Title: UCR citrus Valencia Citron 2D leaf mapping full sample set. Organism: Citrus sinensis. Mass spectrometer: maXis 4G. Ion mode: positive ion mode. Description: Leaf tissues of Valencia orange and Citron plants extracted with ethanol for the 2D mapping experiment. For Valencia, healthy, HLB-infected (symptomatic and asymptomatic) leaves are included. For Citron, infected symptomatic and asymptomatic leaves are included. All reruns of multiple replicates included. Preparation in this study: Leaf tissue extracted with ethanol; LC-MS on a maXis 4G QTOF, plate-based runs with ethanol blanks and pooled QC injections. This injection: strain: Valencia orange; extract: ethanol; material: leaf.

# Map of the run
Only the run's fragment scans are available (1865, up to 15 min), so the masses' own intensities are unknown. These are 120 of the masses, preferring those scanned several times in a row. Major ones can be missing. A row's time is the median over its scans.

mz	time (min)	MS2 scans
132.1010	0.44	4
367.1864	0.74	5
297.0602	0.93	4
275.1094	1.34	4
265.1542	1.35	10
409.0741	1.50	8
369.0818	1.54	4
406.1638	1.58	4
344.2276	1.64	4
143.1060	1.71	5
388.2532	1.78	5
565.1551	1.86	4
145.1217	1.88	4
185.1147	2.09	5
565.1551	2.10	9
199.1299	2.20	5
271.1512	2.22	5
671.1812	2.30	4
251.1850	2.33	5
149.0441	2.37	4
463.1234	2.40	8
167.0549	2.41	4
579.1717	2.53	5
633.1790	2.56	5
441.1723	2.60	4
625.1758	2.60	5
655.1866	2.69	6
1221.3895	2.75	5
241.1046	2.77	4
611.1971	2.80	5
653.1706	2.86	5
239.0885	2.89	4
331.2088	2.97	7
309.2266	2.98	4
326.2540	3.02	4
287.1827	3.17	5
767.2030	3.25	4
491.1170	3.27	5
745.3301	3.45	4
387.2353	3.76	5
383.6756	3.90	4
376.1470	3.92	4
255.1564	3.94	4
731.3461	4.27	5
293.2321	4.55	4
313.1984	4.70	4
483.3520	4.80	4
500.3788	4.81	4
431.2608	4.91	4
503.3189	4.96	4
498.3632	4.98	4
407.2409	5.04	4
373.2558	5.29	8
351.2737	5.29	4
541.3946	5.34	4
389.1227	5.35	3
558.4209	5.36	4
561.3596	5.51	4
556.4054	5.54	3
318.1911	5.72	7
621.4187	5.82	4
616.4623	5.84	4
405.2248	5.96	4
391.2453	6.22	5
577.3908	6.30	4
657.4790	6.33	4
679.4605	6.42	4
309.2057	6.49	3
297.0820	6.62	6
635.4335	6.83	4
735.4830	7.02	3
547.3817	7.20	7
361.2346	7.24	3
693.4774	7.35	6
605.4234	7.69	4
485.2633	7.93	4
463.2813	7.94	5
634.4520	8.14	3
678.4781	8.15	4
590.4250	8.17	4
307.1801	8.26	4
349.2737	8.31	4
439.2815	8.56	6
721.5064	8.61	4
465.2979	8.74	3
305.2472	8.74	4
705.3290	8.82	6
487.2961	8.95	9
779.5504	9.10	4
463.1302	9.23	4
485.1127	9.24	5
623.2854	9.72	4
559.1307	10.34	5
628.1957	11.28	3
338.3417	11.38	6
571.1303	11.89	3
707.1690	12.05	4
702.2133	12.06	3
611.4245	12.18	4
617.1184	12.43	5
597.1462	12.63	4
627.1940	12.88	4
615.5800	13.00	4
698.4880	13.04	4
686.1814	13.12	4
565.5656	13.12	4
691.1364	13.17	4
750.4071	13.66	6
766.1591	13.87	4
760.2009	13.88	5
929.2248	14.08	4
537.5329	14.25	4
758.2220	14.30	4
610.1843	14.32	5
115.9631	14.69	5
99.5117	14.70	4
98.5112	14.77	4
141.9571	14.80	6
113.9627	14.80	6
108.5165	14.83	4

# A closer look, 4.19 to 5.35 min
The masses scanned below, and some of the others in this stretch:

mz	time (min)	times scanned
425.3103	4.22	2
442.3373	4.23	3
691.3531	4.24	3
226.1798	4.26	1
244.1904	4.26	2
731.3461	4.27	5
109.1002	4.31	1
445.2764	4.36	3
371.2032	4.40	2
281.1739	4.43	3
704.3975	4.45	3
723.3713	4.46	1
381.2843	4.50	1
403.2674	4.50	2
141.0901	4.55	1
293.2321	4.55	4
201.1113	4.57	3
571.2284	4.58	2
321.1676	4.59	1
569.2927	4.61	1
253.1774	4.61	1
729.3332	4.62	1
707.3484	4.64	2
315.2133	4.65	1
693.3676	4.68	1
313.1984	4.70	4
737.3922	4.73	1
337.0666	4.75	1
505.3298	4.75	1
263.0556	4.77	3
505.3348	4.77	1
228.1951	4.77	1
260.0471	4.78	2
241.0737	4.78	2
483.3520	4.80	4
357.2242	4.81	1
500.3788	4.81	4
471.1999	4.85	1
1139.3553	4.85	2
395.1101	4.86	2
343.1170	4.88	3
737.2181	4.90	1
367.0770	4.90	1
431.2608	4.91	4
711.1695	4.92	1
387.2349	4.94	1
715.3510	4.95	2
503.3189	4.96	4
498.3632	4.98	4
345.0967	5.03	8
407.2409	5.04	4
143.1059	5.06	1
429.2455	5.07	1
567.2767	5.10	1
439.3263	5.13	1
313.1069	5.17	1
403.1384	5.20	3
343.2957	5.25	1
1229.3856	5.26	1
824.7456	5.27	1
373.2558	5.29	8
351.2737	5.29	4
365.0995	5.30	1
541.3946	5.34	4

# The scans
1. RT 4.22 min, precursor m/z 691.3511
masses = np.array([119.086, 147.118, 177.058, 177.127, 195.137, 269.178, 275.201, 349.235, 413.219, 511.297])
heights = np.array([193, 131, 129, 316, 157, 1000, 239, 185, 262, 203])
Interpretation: Small ions: 119.086 C9H11+.

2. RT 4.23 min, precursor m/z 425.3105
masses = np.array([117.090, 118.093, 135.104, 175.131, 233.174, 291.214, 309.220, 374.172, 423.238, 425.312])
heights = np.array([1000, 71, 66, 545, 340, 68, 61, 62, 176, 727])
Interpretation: [M+H]+ of C21H44O8, probably PPG (7), CC(O)COC(C)COC(C)COC(C)COC(C)COC(C)COC(C)CO. A better scan would help confirm this. (p = 0.77).
Peaks: m/z 117.090 C6H13O2+; m/z 175.131 C9H19O3+; m/z 233.174 C12H25O4+; m/z 291.214 C15H31O5+; m/z 425.312 precursor
Chance of each structure for C21H44O8 [M+H]+: 0.77 PPG (7), CC(O)COC(C)COC(C)COC(C)COC(C)COC(C)COC(C)CO; 0.05 CC(O)COCC(C)OCC(C)OCC(C)OCC(C)OCC(C)OCC(C)O; 0.18 none of these

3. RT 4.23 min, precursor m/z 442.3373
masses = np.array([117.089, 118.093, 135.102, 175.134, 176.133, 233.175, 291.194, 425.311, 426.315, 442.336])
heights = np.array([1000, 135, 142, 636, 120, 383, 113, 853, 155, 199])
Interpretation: Elutes with scan 2, and together they fit one molecule, C21H44O8, as [M+H]+ there and [M+NH4]+ here. Tentatively PPG (7), CC(O)COC(C)COC(C)COC(C)COC(C)COC(C)COC(C)CO or a related isomer (C21H44O8, [M+NH4]+). (p = 0.55). Likely class: Organooxygen compounds.
Peaks: m/z 117.089 C6H13O2+; m/z 135.102 C6H15O3+; m/z 175.134 C9H19O3+; m/z 233.175 C12H25O4+; m/z 425.311 C21H45O8+ (NH3 lost); m/z 442.336 precursor
Chance of each structure for C21H44O8 [M+NH4]+: 0.22 PPG (7), CC(O)COC(C)COC(C)COC(C)COC(C)COC(C)COC(C)CO; 0.10 OCCCOCCCOCCCOCCCOCCCOCCCOCCCO; 0.05 CC(O)COCC(C)OCC(C)OCC(C)OCC(C)OCC(C)OCC(C)O; 0.63 none of these

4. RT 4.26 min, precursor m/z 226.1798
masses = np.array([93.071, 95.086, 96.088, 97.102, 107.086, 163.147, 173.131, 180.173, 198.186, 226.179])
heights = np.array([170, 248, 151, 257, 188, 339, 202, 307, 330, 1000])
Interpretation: Ion formula C13H24NO2+; adduct and structure open. (p = 0.97).
Peaks: m/z 93.071 C7H9+; m/z 95.086 C7H11+; m/z 107.086 C8H11+; m/z 163.147 C12H19+ (CH5NO2 lost); m/z 173.131 C13H17+ (2 H2O + NH3 lost); m/z 180.173 C12H22N+ (CH2O2 lost); m/z 198.186 C12H24NO+ (CO lost); m/z 226.179 precursor

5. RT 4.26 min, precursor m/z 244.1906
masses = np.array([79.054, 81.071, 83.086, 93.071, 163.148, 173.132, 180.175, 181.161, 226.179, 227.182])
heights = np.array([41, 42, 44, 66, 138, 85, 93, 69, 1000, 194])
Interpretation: Ion C13H26NO3+, likely [M+H]+ of C13H25NO3; structure open. (p = 0.95).
Peaks: m/z 79.054 C6H7+; m/z 81.071 C6H9+; m/z 83.086 C6H11+; m/z 163.148 C12H19+; m/z 173.132 C13H17+; m/z 180.175 C12H22N+ (CH2O2 + H2O lost); m/z 226.179 C13H24NO2+ (H2O lost)

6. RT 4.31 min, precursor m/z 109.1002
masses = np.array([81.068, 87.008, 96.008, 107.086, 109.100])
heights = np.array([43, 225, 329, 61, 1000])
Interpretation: Ion formula C8H13+; adduct and structure open. A better scan would help confirm this.

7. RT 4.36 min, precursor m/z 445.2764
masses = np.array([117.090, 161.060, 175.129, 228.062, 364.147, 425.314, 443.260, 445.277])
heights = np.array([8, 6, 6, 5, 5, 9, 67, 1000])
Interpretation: Best ion formula, uncertain: C21H42NaO8+. This ion alone may not settle the call.

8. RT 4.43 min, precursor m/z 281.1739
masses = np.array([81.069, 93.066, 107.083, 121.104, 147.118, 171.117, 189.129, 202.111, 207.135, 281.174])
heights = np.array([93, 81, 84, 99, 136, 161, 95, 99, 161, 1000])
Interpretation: Ion formula C16H25O4+; adduct and structure open.

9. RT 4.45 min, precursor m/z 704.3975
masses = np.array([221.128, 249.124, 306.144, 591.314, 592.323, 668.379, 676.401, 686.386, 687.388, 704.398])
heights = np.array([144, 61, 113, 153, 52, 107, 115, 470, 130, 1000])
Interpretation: Best ion formula, uncertain: C34H54N7O9+. (p = 0.89). Likely class: Carboxylic acids and derivatives.
Peaks: m/z 221.128 C12H17N2O2+; m/z 249.124 C13H17N2O3+; m/z 668.379 C34H50N7O7+ (2 H2O lost); m/z 676.401 C33H54N7O8+ (CO lost); m/z 686.386 C34H52N7O8+ (H2O lost); m/z 704.398 precursor

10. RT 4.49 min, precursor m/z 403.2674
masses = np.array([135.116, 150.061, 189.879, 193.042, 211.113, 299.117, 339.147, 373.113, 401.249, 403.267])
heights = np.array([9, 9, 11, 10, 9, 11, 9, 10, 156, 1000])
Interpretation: Best ion formula, uncertain: C19H40NaO7+. This ion alone may not settle the call.

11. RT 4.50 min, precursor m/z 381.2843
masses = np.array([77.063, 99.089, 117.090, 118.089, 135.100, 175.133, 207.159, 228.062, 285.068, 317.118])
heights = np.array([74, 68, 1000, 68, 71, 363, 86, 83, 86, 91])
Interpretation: Ion C19H41O7+, likely [M+H]+ of C19H40O7; structure open. A better scan would help confirm this. (p = 0.72).
Peaks: m/z 117.090 C6H13O2+; m/z 175.133 C9H19O3+; m/z 207.159 C10H23O4+
Chance of each structure for C19H40O7 [M+H]+: 0.25 COC(C)COC(C)COC(C)COC(C)COC(C)COC(C)CO; 0.12 COCC(C)OCC(C)OCC(C)OCC(C)OCC(C)OCC(C)O; 0.03 CC(CO)OCC(C)OCCCCOC(C)COC(C)COC(C)CO; 0.60 none of these

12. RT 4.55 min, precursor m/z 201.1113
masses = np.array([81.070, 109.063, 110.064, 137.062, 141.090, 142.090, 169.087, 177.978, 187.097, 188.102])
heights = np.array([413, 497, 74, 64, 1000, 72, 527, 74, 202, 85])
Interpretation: Ion formula C10H17O4+; adduct and structure open. A better scan would help confirm this. (p = 0.98).
Peaks: m/z 81.070 C6H9+; m/z 109.063 C7H9O+ (C3H8O3 lost); m/z 141.090 C8H13O2+ (C2H4O2 lost); m/z 187.097 C9H15O4+ (CH2 lost)
Chance of each structure for C10H16O4 [M+H]+: 0.20 dimethyl cyclohexanedicarboxylate, COC(=O)C1CCC(C(=O)OC)CC1; 0.05 dimethyl 2-methyl-5-methylidenehexanedioate, C=C(CCC(C)C(=O)OC)C(=O)OC; 0.75 none of these

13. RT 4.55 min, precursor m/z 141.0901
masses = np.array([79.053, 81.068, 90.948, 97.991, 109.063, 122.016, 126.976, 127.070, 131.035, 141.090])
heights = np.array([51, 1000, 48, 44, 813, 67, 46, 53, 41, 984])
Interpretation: Ion formula C8H13O2+; adduct and structure open. A better scan would help confirm this. Some main peaks are unassigned, so the spectrum may be mixed.

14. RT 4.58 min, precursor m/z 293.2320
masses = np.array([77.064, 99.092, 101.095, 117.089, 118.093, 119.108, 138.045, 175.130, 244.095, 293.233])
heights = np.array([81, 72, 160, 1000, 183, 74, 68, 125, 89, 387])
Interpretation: Best ion formula, uncertain: C15H33O5+. A better scan would help confirm this. (p = 0.77).
Peaks: m/z 101.095 C6H13O+; m/z 117.089 C6H13O2+; m/z 293.233 precursor

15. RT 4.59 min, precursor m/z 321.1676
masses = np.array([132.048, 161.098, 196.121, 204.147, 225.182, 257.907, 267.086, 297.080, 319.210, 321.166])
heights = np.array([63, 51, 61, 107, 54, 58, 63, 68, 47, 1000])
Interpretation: Best ion formula, uncertain: C16H26NaO5+. This ion alone may not settle the call.

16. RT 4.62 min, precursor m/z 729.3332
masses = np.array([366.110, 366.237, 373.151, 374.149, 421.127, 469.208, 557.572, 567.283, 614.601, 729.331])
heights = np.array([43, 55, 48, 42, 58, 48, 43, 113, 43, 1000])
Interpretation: Best ion formula, uncertain: C33H54NaO16+. This ion alone may not settle the call. (p = 0.70).
Peaks: m/z 373.151 C17H25O9+; m/z 421.127 C15H26NaO12+; m/z 469.208 C23H33O10+; m/z 729.331 precursor

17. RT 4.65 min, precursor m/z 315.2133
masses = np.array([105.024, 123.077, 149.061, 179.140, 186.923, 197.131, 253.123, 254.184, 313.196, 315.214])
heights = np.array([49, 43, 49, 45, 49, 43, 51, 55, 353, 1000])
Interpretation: Best ion formula, uncertain: C15H32NaO5+. This ion alone may not settle the call.

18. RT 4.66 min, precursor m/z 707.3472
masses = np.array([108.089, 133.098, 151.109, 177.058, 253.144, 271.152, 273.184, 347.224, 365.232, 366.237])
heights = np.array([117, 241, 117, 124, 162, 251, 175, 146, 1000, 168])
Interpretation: Best ion formula, uncertain: C33H55O16+. A better scan would help confirm this. (p = 0.80).
Peaks: m/z 253.144 C14H21O4+; m/z 271.152 C14H23O5+; m/z 273.184 C18H25O2+; m/z 347.224 C21H31O4+; m/z 365.232 C21H33O5+

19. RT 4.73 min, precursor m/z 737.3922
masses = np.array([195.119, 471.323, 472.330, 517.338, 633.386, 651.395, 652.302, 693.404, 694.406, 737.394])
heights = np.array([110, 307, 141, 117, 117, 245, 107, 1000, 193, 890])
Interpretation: Best ion formula, uncertain: C43H53N4O7+. (p = 0.52).
Peaks: m/z 472.330 C31H42N3O+; m/z 652.302 C38H42N3O7+ (C5H11N lost); m/z 693.404 C42H53N4O5+ (CO2 lost); m/z 737.394 precursor

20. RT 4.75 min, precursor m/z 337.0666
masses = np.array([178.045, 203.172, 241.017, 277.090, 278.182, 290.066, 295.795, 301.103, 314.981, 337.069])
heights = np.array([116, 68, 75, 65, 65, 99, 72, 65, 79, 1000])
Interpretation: Ion formula C17H14NaO6+; adduct and structure open. This ion alone may not settle the call.

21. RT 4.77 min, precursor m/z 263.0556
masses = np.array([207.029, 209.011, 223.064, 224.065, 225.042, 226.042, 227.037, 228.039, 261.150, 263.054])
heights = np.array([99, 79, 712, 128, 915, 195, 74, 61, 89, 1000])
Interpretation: Likely siloxane background ion. (p = 0.95)

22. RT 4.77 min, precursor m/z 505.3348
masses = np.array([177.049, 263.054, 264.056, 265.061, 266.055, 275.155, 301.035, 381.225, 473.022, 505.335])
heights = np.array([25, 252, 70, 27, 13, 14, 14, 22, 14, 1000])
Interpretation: Best ion formula, uncertain: C24H50NaO9+. This ion alone may not settle the call.

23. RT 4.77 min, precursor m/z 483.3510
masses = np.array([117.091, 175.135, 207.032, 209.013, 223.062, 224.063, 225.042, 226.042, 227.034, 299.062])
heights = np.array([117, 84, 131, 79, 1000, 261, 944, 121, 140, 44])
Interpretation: Likely siloxane background ion. (p = 0.95)

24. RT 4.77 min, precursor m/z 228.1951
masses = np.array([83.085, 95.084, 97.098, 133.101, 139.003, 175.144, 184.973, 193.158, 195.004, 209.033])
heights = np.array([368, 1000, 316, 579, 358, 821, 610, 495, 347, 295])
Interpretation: Ion formula C13H26NO2+; adduct and structure open.

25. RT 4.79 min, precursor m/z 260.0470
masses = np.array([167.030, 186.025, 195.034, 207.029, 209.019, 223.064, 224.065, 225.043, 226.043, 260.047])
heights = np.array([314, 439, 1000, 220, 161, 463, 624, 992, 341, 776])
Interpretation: Best ion formula, uncertain: C12H10N3O2S+. A better scan would help confirm this. Some main peaks are unassigned, so the spectrum may be mixed.

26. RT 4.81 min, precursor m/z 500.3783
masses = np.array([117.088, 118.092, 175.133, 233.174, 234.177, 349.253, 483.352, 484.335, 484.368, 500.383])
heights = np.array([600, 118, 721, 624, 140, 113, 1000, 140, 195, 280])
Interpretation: Likely PPG (8), CC(O)COC(C)COC(C)COC(C)COC(C)COC(C)COC(C)COC(C)CO or a close isomer (C24H50O9, [M+NH4]+). (p = 0.85). Likely class: Organooxygen compounds.
Peaks: m/z 175.133 C9H19O3+; m/z 233.174 C12H25O4+; m/z 483.352 C24H51O9+ (NH3 lost); m/z 500.383 precursor
Chance of each structure for C24H50O9 [M+NH4]+: 0.42 PPG (8), CC(O)COC(C)COC(C)COC(C)COC(C)COC(C)COC(C)COC(C)CO; 0.08 CC(O)COC(C)COC(C)COC(C)COCC(C)OCC(C)OCC(C)OCC(C)O; 0.04 OCCCOCCCOCCCOCCCOCCCOCCCOCCCOCCCO; 0.46 none of these

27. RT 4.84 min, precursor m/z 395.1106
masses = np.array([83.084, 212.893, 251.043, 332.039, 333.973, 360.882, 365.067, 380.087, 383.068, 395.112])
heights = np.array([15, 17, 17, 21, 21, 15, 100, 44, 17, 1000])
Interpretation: Ion C20H20NaO7+, likely [M+Na]+ of C20H20O7; structure open.

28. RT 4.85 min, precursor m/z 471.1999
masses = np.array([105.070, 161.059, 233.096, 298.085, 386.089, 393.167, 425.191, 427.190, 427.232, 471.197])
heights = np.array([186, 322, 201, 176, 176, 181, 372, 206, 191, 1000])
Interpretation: [M+H]+ of C26H30O8; best candidate, uncertain: Limonin, CC1(C)OC2CC(=O)OCC23C1CC(=O)C1(C)C3CCC2(C)C(c3ccoc3)OC(=O)C3OC321.

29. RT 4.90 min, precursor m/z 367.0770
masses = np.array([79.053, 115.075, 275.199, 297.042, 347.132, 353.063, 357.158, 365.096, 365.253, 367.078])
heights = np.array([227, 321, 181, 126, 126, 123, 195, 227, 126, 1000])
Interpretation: Best ion formula, uncertain: C18H16NaO7+. A better scan would help confirm this.

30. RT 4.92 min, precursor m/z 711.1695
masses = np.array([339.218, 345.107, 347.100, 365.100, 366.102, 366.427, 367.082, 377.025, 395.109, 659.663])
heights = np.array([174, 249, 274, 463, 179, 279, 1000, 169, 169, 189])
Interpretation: Ion formula C36H32NaO14+; adduct and structure open. This ion alone may not settle the call.

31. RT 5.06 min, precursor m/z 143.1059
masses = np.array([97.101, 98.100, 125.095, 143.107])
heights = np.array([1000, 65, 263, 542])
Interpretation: Ion C8H15O2+, likely [M+H]+ of C8H14O2; structure open. A better scan would help confirm this. (p = 0.82).
Peaks: m/z 97.101 C7H13+ (CH2O2 lost); m/z 125.095 C8H13O+ (H2O lost); m/z 143.107 precursor
Chance of each structure for C8H14O2 [M+H]+: 0.16 CCCC1CCCC(=O)O1; 0.12 gamma-Octanolactone, CCCCC1CCC(=O)O1; 0.03 3,6,6-trimethyloxan-2-one, CC1CCC(C)(C)OC1=O; 0.69 none of these

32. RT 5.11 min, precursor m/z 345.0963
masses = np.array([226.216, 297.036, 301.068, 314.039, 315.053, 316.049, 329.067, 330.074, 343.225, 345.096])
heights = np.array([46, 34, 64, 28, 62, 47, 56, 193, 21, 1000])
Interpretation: Ion C18H17O7+, likely [M+H]+ of C18H16O7; structure open. (p = 0.84). Likely class: Flavonoids.
Peaks: m/z 297.036 C16H9O6+; m/z 301.068 C16H13O6+ (C2H4O lost); m/z 329.067 C17H13O7+ (CH4 lost); m/z 345.096 precursor
Chance of each structure for C18H16O7 [M+H]+: 0.14 Cirsilineol, COc1cc(-c2cc(=O)c3c(O)c(OC)c(OC)cc3o2)ccc1O; 0.04 COc1ccc(-c2oc3cc(O)cc(O)c3c(=O)c2OC)cc1OC; 0.03 Tambulin, COc1ccc(-c2oc3c(OC)c(OC)cc(O)c3c(=O)c2O)cc1; 0.79 none of these

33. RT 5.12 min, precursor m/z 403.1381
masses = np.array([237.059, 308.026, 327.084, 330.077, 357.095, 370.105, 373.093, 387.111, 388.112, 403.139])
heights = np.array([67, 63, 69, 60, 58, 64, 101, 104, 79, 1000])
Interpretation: Ion C21H23O8+, likely [M+H]+ of C21H22O8; structure open.

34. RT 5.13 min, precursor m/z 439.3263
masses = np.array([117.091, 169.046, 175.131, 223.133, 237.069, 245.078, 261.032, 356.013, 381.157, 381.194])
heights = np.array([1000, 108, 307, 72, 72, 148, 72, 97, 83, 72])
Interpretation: Best ion formula, uncertain: C22H47O8+. (p = 0.69).
Peaks: m/z 117.091 C6H13O2+; m/z 223.133 C13H19O3+
Chance of each structure for C22H46O8 [M+H]+: 0.13 COCC(C)OCC(C)OCC(C)OCC(C)OCC(C)OCC(C)OCC(C)O; 0.09 COC(C)COC(C)COC(C)COC(C)COC(C)COC(C)COC(C)CO; 0.06 CC(O)CCOC(C)COC(C)COC(C)COC(C)COC(C)COC(C)CO; 0.72 none of these

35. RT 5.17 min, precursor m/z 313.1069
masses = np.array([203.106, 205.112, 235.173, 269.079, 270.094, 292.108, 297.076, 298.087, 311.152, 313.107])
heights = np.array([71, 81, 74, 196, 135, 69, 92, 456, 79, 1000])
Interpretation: Ion C18H17O5+, likely [M+H]+ of C18H16O5; structure open.

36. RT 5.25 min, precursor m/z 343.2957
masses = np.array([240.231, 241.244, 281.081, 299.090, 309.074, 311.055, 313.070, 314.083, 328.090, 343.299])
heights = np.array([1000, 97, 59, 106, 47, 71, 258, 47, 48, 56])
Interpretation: Ion formula C19H39N2O3+; adduct and structure open. (p = 0.99). Likely class: Carboxylic acids and derivatives.
Peaks: m/z 240.231 C15H30NO+; m/z 343.299 precursor

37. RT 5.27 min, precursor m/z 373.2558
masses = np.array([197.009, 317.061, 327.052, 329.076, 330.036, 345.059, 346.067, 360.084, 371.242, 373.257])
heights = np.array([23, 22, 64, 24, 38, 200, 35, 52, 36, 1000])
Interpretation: Best ion formula, uncertain: C18H38NaO6+. This ion alone may not settle the call.

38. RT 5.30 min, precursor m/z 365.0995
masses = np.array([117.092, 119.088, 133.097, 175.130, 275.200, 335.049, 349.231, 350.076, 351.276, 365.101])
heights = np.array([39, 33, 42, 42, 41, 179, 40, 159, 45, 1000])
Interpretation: Ion C19H18NaO6+, likely [M+Na]+ of C19H18O6; structure open.

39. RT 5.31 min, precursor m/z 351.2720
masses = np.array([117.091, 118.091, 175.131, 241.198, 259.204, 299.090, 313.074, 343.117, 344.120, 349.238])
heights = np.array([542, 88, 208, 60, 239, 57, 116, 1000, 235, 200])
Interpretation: Best ion formula, uncertain: C18H39O6+. A better scan would help confirm this. Some main peaks are unassigned, so the spectrum may be mixed.

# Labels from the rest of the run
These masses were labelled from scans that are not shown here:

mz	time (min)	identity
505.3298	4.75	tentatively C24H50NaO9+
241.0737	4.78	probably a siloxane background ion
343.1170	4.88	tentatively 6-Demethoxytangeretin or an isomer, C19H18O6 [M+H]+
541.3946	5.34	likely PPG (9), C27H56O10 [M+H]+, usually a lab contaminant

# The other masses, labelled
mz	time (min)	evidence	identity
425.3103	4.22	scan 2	likely PPG (7), C21H44O8 [M+H]+, usually a lab contaminant
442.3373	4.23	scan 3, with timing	probably [M+NH4]+ of the molecule that gives 425.3103 (likely PPG (7)), usually a lab contaminant
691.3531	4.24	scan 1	not assigned
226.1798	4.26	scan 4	C13H24NO2+
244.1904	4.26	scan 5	probably C13H25NO3 [M+H]+
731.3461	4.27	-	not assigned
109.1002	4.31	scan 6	probably C8H13+
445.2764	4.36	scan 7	tentatively C21H42NaO8+
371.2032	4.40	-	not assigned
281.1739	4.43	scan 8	probably C16H25O4+
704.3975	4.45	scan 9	tentatively C34H54N7O9+
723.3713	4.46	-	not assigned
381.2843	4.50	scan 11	probably C19H40O7 [M+H]+
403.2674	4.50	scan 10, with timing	probably [M+Na]+ of the molecule that gives 381.2843 (C19H40O7)
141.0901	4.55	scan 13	probably C8H13O2+ (the spectrum may be mixed)
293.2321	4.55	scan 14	tentatively C15H33O5+
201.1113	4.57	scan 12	probably C10H17O4+
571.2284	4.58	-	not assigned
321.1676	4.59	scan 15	tentatively C16H26NaO5+
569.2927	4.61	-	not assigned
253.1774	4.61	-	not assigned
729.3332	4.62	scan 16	tentatively C33H54NaO16+
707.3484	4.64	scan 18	tentatively C33H55O16+
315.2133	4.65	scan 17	tentatively C15H32NaO5+
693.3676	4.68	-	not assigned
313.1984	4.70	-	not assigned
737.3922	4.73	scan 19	tentatively C43H53N4O7+
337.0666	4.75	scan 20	probably C17H14NaO6+
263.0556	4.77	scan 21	probably a siloxane background ion
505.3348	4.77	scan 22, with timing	probably [M+Na]+ of the molecule that gives 500.3788 (likely PPG (8) or an isomer), usually a lab contaminant
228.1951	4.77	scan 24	probably C13H26NO2+
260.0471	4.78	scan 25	tentatively C12H10N3O2S+ (the spectrum may be mixed)
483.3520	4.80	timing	probably [M+H]+ of the molecule that gives 500.3788 (likely PPG (8) or an isomer), usually a lab contaminant
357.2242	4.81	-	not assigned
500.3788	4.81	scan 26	likely PPG (8) or an isomer, C24H50O9 [M+NH4]+, usually a lab contaminant
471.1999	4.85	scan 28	tentatively Limonin, C26H30O8 [M+H]+
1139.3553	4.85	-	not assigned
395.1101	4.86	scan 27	probably C20H20O7 [M+Na]+
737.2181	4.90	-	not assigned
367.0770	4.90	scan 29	tentatively C18H16NaO7+
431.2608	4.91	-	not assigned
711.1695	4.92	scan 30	probably C36H32NaO14+
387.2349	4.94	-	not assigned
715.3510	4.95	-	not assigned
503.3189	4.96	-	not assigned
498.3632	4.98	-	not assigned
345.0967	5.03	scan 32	probably C18H16O7 [M+H]+
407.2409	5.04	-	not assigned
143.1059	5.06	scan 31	probably C8H14O2 [M+H]+
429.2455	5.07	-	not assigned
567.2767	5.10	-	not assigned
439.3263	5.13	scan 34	tentatively C22H47O8+
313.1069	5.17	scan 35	probably C18H16O5 [M+H]+
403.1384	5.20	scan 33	probably C21H22O8 [M+H]+
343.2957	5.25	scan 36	C19H39N2O3+
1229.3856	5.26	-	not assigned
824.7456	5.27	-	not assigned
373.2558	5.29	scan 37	tentatively C18H38NaO6+
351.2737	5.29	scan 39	tentatively C18H39O6+ (the spectrum may be mixed)
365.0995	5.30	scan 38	probably C19H18O6 [M+Na]+

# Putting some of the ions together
- At 4.22 min, 2 masses probably come from one molecule, likely PPG (7) (C21H44O8), usually a lab contaminant: 425.3103 [M+H]+ and 442.3373 [M+NH4]+.
- At 4.50 min, 2 masses probably come from one molecule, C19H40O7: 381.2843 [M+H]+ and 403.2674 [M+Na]+.
- At 4.81 min, 3 masses probably come from one molecule, likely PPG (8) or an isomer (C24H50O9), usually a lab contaminant: 500.3788 [M+NH4]+, 483.3520 [M+H]+ and 505.3348 [M+Na]+.